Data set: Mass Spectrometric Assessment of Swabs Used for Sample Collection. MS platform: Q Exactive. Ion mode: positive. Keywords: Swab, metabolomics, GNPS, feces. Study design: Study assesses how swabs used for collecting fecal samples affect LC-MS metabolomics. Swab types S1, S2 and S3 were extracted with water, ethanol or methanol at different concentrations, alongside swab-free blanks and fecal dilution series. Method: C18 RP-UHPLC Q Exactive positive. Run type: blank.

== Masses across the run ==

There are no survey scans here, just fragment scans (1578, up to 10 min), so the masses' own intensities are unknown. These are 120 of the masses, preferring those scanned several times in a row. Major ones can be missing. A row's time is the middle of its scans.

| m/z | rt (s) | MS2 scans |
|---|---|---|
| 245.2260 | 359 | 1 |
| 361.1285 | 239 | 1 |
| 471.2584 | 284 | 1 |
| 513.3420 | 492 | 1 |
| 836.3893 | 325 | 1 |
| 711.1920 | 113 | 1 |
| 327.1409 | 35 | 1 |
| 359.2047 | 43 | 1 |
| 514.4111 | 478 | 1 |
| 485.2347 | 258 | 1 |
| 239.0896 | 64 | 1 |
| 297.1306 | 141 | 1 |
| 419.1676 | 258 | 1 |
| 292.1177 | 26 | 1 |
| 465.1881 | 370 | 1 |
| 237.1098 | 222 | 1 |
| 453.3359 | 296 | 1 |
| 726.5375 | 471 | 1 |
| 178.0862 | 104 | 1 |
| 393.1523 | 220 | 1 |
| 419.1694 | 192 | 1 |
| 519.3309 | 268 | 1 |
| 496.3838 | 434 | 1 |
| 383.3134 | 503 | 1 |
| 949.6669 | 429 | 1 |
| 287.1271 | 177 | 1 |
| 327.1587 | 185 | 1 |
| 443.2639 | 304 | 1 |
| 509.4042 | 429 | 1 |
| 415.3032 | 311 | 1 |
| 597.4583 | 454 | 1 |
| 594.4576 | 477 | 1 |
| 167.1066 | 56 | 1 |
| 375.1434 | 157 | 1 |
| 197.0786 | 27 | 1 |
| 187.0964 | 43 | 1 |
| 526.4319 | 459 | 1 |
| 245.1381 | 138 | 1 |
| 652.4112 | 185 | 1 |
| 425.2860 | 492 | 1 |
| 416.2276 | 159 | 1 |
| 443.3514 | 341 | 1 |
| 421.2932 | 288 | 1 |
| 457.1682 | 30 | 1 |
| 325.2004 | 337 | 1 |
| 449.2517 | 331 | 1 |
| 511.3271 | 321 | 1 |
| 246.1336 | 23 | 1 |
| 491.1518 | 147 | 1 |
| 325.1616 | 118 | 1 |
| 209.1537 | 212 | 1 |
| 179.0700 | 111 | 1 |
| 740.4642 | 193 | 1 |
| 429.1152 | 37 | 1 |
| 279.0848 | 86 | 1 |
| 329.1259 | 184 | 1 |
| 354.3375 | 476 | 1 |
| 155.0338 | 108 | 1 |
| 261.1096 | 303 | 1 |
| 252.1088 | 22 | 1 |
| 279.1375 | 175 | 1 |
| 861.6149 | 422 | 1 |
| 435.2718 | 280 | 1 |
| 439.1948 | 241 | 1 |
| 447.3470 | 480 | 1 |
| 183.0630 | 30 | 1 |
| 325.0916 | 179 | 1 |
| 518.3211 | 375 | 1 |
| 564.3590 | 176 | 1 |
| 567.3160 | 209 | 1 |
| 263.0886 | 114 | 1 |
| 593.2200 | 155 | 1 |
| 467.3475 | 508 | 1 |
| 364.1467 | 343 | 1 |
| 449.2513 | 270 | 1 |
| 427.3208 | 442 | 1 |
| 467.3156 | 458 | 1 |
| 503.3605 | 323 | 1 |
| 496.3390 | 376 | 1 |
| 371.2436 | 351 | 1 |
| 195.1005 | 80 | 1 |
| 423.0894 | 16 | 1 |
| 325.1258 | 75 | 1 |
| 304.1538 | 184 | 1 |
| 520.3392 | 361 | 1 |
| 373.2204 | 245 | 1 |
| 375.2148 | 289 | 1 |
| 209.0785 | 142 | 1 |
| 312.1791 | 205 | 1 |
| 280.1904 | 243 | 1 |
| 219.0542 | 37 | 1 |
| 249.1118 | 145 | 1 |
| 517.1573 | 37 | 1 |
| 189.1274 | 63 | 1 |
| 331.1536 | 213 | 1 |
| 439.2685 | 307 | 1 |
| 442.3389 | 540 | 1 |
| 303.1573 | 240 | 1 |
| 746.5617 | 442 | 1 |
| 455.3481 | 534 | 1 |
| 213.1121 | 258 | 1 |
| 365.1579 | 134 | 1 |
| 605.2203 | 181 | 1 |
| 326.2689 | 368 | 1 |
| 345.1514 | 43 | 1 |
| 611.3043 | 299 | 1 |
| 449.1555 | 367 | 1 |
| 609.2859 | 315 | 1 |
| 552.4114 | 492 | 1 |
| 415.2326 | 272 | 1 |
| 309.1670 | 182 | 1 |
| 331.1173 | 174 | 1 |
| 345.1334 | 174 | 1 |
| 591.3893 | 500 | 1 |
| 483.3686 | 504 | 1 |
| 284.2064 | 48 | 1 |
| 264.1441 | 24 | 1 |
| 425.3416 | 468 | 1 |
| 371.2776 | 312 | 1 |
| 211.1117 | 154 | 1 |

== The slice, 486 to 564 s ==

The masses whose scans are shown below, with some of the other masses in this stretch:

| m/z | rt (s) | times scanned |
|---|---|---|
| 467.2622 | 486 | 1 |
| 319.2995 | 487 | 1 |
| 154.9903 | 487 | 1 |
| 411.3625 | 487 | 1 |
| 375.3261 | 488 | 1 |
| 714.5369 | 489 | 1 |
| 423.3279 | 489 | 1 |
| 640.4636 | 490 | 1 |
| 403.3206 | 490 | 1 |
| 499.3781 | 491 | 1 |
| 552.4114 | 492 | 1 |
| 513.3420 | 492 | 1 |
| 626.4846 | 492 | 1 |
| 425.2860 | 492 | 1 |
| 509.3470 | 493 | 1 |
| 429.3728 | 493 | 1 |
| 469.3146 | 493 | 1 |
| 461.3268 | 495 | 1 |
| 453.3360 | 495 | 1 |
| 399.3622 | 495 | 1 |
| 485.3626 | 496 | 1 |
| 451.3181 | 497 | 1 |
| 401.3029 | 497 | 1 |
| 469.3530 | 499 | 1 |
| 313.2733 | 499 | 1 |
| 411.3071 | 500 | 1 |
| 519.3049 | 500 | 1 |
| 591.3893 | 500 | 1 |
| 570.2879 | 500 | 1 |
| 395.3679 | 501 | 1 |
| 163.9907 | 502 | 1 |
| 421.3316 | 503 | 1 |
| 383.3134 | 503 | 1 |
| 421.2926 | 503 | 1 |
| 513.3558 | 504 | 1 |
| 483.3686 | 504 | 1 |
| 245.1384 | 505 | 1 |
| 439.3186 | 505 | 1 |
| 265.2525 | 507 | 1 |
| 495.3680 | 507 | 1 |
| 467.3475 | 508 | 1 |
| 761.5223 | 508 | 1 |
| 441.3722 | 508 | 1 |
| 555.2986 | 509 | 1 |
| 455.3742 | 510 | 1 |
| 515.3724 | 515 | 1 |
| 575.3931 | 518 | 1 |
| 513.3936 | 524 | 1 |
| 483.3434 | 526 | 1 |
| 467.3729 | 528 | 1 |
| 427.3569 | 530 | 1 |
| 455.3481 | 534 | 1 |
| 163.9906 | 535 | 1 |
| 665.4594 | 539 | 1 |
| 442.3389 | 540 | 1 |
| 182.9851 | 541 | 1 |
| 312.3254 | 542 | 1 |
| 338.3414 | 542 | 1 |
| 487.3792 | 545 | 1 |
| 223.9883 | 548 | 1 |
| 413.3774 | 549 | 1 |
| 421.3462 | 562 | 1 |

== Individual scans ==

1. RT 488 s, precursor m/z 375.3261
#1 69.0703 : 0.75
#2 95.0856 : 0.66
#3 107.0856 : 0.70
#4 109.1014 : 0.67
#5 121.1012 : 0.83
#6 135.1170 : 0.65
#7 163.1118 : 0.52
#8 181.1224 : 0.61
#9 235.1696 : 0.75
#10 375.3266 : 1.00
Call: Precursor ion composition C25H43O2+; no structure assigned.
Peaks:
  m/z 375.3266 C25H43O2+ precursor
  m/z 235.1696 C15H23O2+
  m/z 181.1224 C11H17O2+
  m/z 163.1118 C11H15O+
  m/z 135.1170 C10H15+
  m/z 121.1012 C9H13+
  m/z 109.1014 C8H13+
  m/z 107.0856 C8H11+
  m/z 95.0856 C7H11+
  m/z 69.0703 C5H9+

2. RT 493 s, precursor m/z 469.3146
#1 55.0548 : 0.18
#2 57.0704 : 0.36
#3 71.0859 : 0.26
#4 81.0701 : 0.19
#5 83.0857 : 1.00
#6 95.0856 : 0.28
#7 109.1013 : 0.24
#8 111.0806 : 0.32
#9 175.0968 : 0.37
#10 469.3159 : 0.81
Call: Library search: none. Formula candidates: C26H45O7+, score 0.52. Under C26H45O7+: assigned ions: 175.0968 C8H15O4+, 111.0806 C7H11O+, 109.1013 C8H13+, 95.0856 C7H11+, 83.0857 C6H11+, 81.0701 C6H9+, 71.0859 C5H11+, 57.0704 C4H9+, 55.0548 C4H7+.

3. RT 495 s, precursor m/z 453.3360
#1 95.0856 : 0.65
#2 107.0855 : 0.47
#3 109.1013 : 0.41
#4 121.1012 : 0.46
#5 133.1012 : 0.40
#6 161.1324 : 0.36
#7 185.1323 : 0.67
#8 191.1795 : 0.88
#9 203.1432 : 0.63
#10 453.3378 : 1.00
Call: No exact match. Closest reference: Trametenolic acid, CC(C)=CCCC(C(=O)O)C1CCC2(C)C3=C(CCC12C)C1(C)CCC(O)C(C)(C)C1CC3 ([M+H-H2O]+ 439.3571), shifted by +13.9793 (+O -H2). That gives C30H45O3+. The scaffold is a hypothesis.
Peaks:
  m/z 453.3378 C30H45O3+ precursor
  m/z 203.1432 C14H19O+
  m/z 191.1795 C14H23+
  m/z 185.1323 C14H17+
  m/z 161.1324 C12H17+
  m/z 133.1012 C10H13+
  m/z 121.1012 C9H13+
  m/z 109.1013 C8H13+
  m/z 107.0855 C8H11+
  m/z 95.0856 C7H11+

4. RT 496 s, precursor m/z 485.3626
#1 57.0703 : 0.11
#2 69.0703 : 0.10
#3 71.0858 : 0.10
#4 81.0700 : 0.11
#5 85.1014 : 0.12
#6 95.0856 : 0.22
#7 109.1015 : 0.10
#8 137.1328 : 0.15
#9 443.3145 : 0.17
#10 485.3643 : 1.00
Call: Composition C31H49O4+; not identified further. Confidence 0.97.
Peaks:
  m/z 485.3643 C31H49O4+ precursor
  m/z 443.3145 C28H43O4+ loss of C3H6
  m/z 137.1328 C10H17+
  m/z 109.1015 C8H13+
  m/z 95.0856 C7H11+
  m/z 85.1014 C6H13+
  m/z 81.0700 C6H9+
  m/z 71.0858 C5H11+
  m/z 69.0703 C5H9+
  m/z 57.0703 C4H9+

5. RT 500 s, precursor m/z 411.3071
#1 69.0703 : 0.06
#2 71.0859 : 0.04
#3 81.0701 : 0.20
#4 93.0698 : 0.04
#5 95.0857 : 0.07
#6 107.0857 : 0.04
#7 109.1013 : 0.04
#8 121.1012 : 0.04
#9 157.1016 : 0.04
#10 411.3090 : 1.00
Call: Tentative composition C22H44NaO5+. Another ion of the same compound would help confirm this. Confidence 0.71.
Peaks:
  m/z 411.3090 C22H44NaO5+ precursor
  m/z 157.1016 C12H13+
  m/z 121.1012 C9H13+
  m/z 109.1013 C8H13+
  m/z 107.0857 C8H11+
  m/z 95.0857 C7H11+
  m/z 93.0698 C7H9+
  m/z 81.0701 C6H9+
  m/z 71.0859 C5H11+
  m/z 69.0703 C5H9+

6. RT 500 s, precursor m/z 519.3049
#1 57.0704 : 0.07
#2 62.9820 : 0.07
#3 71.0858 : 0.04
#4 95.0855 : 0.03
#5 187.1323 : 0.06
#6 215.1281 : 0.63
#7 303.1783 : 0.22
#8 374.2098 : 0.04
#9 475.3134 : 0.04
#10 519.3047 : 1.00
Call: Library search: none. No confident formula. By mass alone: 95.0855 C7H11+, 71.0858 C5H11+, 57.0704 C4H9+.

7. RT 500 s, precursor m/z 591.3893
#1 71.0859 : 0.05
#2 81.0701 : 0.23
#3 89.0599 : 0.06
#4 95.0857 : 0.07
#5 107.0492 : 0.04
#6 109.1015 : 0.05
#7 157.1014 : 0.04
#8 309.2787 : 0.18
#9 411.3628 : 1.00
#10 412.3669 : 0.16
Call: Tentative composition C34H55O8+. A better scan would help confirm this. Confidence 0.69.
Peaks:
  m/z 411.3628 C29H47O+
  m/z 309.2787 C20H37O2+
  m/z 157.1014 C12H13+
  m/z 109.1015 C8H13+
  m/z 107.0492 C7H7O+
  m/z 95.0857 C7H11+
  m/z 81.0701 C6H9+
  m/z 71.0859 C5H11+

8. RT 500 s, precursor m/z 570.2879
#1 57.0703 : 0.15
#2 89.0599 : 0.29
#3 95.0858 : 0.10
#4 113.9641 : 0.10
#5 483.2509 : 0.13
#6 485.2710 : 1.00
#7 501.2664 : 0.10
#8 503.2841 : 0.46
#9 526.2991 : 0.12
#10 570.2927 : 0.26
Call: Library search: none. No confident formula. Precursor loses CO2 to 526.2991. By mass alone: 95.0858 C7H11+, 89.0599 C4H9O2+, 57.0703 C4H9+. Possible markers: 89.0599 (polyethylene glycol unit).

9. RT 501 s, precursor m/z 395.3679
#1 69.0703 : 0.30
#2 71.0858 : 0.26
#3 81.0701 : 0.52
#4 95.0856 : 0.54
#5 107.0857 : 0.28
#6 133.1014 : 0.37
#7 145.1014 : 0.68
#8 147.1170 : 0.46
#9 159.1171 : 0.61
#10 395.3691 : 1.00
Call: Ion C29H47+, likely [M+H-2H2O]+ of C29H50O2; structure open. Confidence 0.79. Likely class: Steroids and steroid derivatives. A better scan would help confirm this.
Peaks:
  m/z 395.3691 C29H47+ precursor
  m/z 159.1171 C12H15+
  m/z 147.1170 C11H15+
  m/z 145.1014 C11H13+
  m/z 133.1014 C10H13+
  m/z 107.0857 C8H11+
  m/z 95.0856 C7H11+
  m/z 81.0701 C6H9+
  m/z 71.0858 C5H11+
  m/z 69.0703 C5H9+

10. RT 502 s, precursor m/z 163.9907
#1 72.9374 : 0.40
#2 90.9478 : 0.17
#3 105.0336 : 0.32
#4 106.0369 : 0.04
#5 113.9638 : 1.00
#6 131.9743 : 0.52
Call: Reads as inorganic or metal-containing ion. Confidence 0.80.

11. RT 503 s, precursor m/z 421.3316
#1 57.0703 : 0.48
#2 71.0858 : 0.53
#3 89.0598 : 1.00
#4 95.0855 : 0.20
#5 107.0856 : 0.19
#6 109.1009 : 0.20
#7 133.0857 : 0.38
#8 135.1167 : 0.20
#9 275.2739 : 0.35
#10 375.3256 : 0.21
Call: Tentative composition C26H45O4+. Confidence 0.87.
Peaks:
  m/z 375.3256 C25H43O2+ loss of CH2O2
  m/z 275.2739 C20H35+
  m/z 135.1167 C10H15+
  m/z 109.1009 C8H13+
  m/z 107.0856 C8H11+
  m/z 95.0855 C7H11+
  m/z 71.0858 C5H11+
  m/z 57.0703 C4H9+

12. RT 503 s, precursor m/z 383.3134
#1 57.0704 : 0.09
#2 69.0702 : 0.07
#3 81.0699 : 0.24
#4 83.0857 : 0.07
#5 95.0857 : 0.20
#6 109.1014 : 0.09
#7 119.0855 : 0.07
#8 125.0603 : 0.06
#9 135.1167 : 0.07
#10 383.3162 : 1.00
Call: Tentative composition C23H43O4+. Confidence 0.77.
Peaks:
  m/z 383.3162 C23H43O4+ precursor
  m/z 135.1167 C10H15+
  m/z 125.0603 C7H9O2+
  m/z 119.0855 C9H11+
  m/z 109.1014 C8H13+
  m/z 95.0857 C7H11+
  m/z 83.0857 C6H11+
  m/z 81.0699 C6H9+
  m/z 69.0702 C5H9+
  m/z 57.0704 C4H9+

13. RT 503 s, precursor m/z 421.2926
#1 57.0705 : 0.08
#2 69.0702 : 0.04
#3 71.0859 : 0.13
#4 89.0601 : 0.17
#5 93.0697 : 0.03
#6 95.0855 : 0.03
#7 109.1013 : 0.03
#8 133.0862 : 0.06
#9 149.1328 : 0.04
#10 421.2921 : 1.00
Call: Tentative composition C23H42NaO5+. Confidence 0.76.
Peaks:
  m/z 421.2921 C23H42NaO5+ precursor
  m/z 149.1328 C11H17+
  m/z 109.1013 C8H13+
  m/z 95.0855 C7H11+
  m/z 93.0697 C7H9+
  m/z 71.0859 C5H11+
  m/z 69.0702 C5H9+
  m/z 57.0705 C4H9+

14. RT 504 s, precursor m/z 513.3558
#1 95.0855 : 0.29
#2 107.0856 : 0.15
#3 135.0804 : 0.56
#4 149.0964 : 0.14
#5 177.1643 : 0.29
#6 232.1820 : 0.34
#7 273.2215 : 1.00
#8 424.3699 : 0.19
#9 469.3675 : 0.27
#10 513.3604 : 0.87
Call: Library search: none. Formula candidates: C32H49O5+, score 0.47. Precursor loses CO2 to 469.3675. By mass alone: 149.0964 C10H13O+, 135.0804 C9H11O+, 107.0856 C8H11+, 95.0855 C7H11+.

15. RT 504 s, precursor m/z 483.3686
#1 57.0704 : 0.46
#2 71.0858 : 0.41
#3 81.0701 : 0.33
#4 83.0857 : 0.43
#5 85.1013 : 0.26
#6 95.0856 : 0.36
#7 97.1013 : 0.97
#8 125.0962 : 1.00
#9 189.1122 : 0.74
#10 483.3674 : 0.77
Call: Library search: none. Formula candidates: C28H51O6+, score 0.71. Top candidate: [M+H]+ of C28H50O6. Under C28H51O6+: assigned ions: 189.1122 C9H17O4+, 125.0962 C8H13O+, 97.1013 C7H13+, 95.0856 C7H11+, 85.1013 C6H13+, 83.0857 C6H11+, 81.0701 C6H9+, 71.0858 C5H11+, 57.0704 C4H9+.

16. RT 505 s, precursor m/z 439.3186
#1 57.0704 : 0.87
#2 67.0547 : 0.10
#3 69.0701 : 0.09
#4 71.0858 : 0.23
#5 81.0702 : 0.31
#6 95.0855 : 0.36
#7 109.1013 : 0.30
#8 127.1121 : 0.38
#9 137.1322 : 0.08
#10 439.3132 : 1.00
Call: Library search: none. Formula candidates: C29H43O3+, score 0.85. Under C29H43O3+: peaks explained: 137.1322 C10H17+, 127.1121 C8H15O+, 109.1013 C8H13+, 95.0855 C7H11+, 81.0702 C6H9+, 71.0858 C5H11+, 69.0701 C5H9+, 67.0547 C5H7+, 57.0704 C4H9+.

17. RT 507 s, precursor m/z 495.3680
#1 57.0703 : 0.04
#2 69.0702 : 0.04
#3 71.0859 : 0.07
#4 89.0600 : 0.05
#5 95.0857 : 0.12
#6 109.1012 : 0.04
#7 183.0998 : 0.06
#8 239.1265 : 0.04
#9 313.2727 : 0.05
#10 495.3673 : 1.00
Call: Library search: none. No confident formula. By mass alone: 109.1012 C8H13+, 95.0857 C7H11+, 89.0600 C4H9O2+, 71.0859 C5H11+, 69.0702 C5H9+, 57.0703 C4H9+. Possible markers: 89.0600 (polyethylene glycol unit).

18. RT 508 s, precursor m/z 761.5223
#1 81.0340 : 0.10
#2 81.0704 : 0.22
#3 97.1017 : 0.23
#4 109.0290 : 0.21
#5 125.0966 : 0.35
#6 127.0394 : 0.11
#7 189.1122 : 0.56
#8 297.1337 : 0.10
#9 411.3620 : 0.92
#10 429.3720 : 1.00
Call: Tentative composition C44H73O10+. Confidence 0.60.
Peaks:
  m/z 429.3720 C29H49O2+
  m/z 411.3620 C29H47O+
  m/z 297.1337 C15H21O6+
  m/z 189.1122 C9H17O4+
  m/z 127.0394 C6H7O3+
  m/z 125.0966 C8H13O+
  m/z 109.0290 C6H5O2+
  m/z 97.1017 C7H13+
  m/z 81.0704 C6H9+
  m/z 81.0340 C5H5O+

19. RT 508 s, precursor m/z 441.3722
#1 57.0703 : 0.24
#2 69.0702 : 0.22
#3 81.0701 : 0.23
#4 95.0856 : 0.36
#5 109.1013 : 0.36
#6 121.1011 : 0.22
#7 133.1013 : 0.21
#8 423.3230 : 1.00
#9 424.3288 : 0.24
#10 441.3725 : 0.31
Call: Composition C30H49O2+; not identified further. Confidence 1.00.
Peaks:
  m/z 441.3725 C30H49O2+ precursor
  m/z 133.1013 C10H13+
  m/z 121.1011 C9H13+
  m/z 109.1013 C8H13+
  m/z 95.0856 C7H11+
  m/z 81.0701 C6H9+
  m/z 69.0702 C5H9+
  m/z 57.0703 C4H9+

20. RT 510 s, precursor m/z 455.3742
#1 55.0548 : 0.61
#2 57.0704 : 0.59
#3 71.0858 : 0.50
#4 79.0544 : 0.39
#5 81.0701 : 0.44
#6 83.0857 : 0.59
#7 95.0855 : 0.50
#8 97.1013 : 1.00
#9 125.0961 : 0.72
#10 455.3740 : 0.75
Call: Tentative composition C27H51O5+. Confidence 0.88. Likely class: Glycerolipids.
Peaks:
  m/z 455.3740 C27H51O5+ precursor
  m/z 125.0961 C8H13O+
  m/z 97.1013 C7H13+
  m/z 95.0855 C7H11+
  m/z 83.0857 C6H11+
  m/z 81.0701 C6H9+
  m/z 79.0544 C6H7+
  m/z 71.0858 C5H11+
  m/z 57.0704 C4H9+
  m/z 55.0548 C4H7+

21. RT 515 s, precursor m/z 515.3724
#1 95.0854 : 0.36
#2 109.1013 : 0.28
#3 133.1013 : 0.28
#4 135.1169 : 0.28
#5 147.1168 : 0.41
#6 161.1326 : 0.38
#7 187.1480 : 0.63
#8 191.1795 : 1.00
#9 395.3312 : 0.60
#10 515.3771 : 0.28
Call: Composition C32H51O5+; not identified further. Confidence 1.00.
Peaks:
  m/z 515.3771 C32H51O5+ precursor
  m/z 395.3312 C28H43O+
  m/z 191.1795 C14H23+
  m/z 187.1480 C14H19+
  m/z 161.1326 C12H17+
  m/z 147.1168 C11H15+
  m/z 135.1169 C10H15+
  m/z 133.1013 C10H13+
  m/z 109.1013 C8H13+
  m/z 95.0854 C7H11+

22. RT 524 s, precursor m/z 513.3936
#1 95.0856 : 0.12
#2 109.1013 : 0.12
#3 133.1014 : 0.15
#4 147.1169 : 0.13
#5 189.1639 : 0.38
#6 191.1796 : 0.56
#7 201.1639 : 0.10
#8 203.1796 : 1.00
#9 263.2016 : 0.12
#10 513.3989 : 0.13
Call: Composition C33H53O4+; not identified further. Confidence 1.00.
Peaks:
  m/z 513.3989 C33H53O4+ precursor
  m/z 263.2016 C17H27O2+
  m/z 203.1796 C15H23+
  m/z 201.1639 C15H21+
  m/z 191.1796 C14H23+
  m/z 189.1639 C14H21+
  m/z 147.1169 C11H15+
  m/z 133.1014 C10H13+
  m/z 109.1013 C8H13+
  m/z 95.0856 C7H11+

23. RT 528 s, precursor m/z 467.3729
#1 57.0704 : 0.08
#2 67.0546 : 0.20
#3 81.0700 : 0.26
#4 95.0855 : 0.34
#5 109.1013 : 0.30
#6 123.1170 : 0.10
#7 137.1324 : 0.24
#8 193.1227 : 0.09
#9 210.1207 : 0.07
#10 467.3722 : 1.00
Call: Tentative composition C28H51O5+. Confidence 0.64.
Peaks:
  m/z 467.3722 C28H51O5+ precursor
  m/z 193.1227 C12H17O2+
  m/z 137.1324 C10H17+
  m/z 123.1170 C9H15+
  m/z 109.1013 C8H13+
  m/z 95.0855 C7H11+
  m/z 81.0700 C6H9+
  m/z 67.0546 C5H7+
  m/z 57.0704 C4H9+

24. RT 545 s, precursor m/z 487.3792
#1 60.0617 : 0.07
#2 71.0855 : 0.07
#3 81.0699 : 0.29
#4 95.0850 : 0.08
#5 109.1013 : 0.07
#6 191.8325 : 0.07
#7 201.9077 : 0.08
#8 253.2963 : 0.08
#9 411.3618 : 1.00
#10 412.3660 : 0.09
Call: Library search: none. Formula candidates: C32H47N4+, score 0.32; C31H51O4+, score 0.17. By mass alone: 109.1013 C8H13+, 95.0850 C7H11+, 81.0699 C6H9+, 71.0855 C5H11+.

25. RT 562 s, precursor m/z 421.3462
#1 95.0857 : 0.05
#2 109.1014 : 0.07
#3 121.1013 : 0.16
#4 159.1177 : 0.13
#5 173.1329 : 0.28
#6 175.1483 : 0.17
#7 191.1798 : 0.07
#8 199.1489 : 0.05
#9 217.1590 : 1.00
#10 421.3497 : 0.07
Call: Composition C30H45O+; not identified further. Confidence 0.99.
Peaks:
  m/z 421.3497 C30H45O+ precursor
  m/z 217.1590 C15H21O+
  m/z 199.1489 C15H19+
  m/z 191.1798 C14H23+
  m/z 175.1483 C13H19+
  m/z 173.1329 C13H17+
  m/z 159.1177 C12H15+
  m/z 121.1013 C9H13+
  m/z 109.1014 C8H13+
  m/z 95.0857 C7H11+

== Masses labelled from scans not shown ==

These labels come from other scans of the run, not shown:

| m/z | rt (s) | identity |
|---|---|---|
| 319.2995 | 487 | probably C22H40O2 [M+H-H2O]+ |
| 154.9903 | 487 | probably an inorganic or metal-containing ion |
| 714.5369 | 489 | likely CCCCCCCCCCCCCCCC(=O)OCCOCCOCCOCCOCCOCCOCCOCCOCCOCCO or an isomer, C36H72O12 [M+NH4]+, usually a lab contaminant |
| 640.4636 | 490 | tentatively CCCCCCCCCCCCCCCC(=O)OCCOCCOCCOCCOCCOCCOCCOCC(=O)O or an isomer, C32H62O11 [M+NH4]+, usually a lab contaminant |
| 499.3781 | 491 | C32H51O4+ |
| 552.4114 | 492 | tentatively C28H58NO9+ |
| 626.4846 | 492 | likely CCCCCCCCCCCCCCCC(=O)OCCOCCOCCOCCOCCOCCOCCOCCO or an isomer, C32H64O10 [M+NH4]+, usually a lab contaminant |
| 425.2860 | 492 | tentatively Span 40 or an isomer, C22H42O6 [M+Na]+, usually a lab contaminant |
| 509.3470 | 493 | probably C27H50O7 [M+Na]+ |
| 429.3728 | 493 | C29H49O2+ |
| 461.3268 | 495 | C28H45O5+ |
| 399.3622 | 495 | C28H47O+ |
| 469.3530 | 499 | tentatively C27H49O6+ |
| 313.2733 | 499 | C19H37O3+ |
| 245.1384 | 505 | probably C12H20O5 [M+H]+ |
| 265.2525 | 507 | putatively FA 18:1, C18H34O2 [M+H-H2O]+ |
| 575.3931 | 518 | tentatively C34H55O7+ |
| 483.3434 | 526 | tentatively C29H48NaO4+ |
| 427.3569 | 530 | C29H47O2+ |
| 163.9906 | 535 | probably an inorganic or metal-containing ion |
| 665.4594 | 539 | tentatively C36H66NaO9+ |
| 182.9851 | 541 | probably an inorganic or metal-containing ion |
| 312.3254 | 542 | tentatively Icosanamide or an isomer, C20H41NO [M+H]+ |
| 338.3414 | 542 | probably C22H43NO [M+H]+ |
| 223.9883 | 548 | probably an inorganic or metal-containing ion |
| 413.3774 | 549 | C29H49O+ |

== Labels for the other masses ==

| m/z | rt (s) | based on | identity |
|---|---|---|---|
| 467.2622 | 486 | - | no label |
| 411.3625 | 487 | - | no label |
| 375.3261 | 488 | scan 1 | C25H43O2+ |
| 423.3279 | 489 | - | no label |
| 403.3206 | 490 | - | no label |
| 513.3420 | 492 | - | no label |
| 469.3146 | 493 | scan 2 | no label |
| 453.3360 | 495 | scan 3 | C30H45O3+ |
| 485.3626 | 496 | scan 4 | C31H49O4+ |
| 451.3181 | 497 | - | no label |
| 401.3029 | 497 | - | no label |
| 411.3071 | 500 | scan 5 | tentatively C22H44NaO5+ |
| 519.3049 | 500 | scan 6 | no label |
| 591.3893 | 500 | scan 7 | tentatively C34H55O8+ |
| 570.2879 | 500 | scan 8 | no label |
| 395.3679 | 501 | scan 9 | probably C29H50O2 [M+H-2H2O]+ |
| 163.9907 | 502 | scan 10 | probably an inorganic or metal-containing ion |
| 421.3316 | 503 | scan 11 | tentatively C26H45O4+ |
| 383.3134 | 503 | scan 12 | tentatively C23H43O4+ |
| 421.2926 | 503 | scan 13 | tentatively C23H42NaO5+ |
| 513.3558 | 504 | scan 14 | no label |
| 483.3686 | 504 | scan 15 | no label |
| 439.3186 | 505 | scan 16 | no label |
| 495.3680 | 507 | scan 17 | no label |
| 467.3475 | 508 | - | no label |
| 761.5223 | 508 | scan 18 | tentatively C44H73O10+ |
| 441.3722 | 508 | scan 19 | C30H49O2+ |
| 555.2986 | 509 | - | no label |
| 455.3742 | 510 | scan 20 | tentatively C27H51O5+ |
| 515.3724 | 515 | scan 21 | C32H51O5+ |
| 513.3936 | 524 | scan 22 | C33H53O4+ |
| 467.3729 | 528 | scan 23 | tentatively C28H51O5+ |
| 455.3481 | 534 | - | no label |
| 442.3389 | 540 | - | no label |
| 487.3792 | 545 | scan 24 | no label |
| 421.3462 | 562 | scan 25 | C30H45O+ |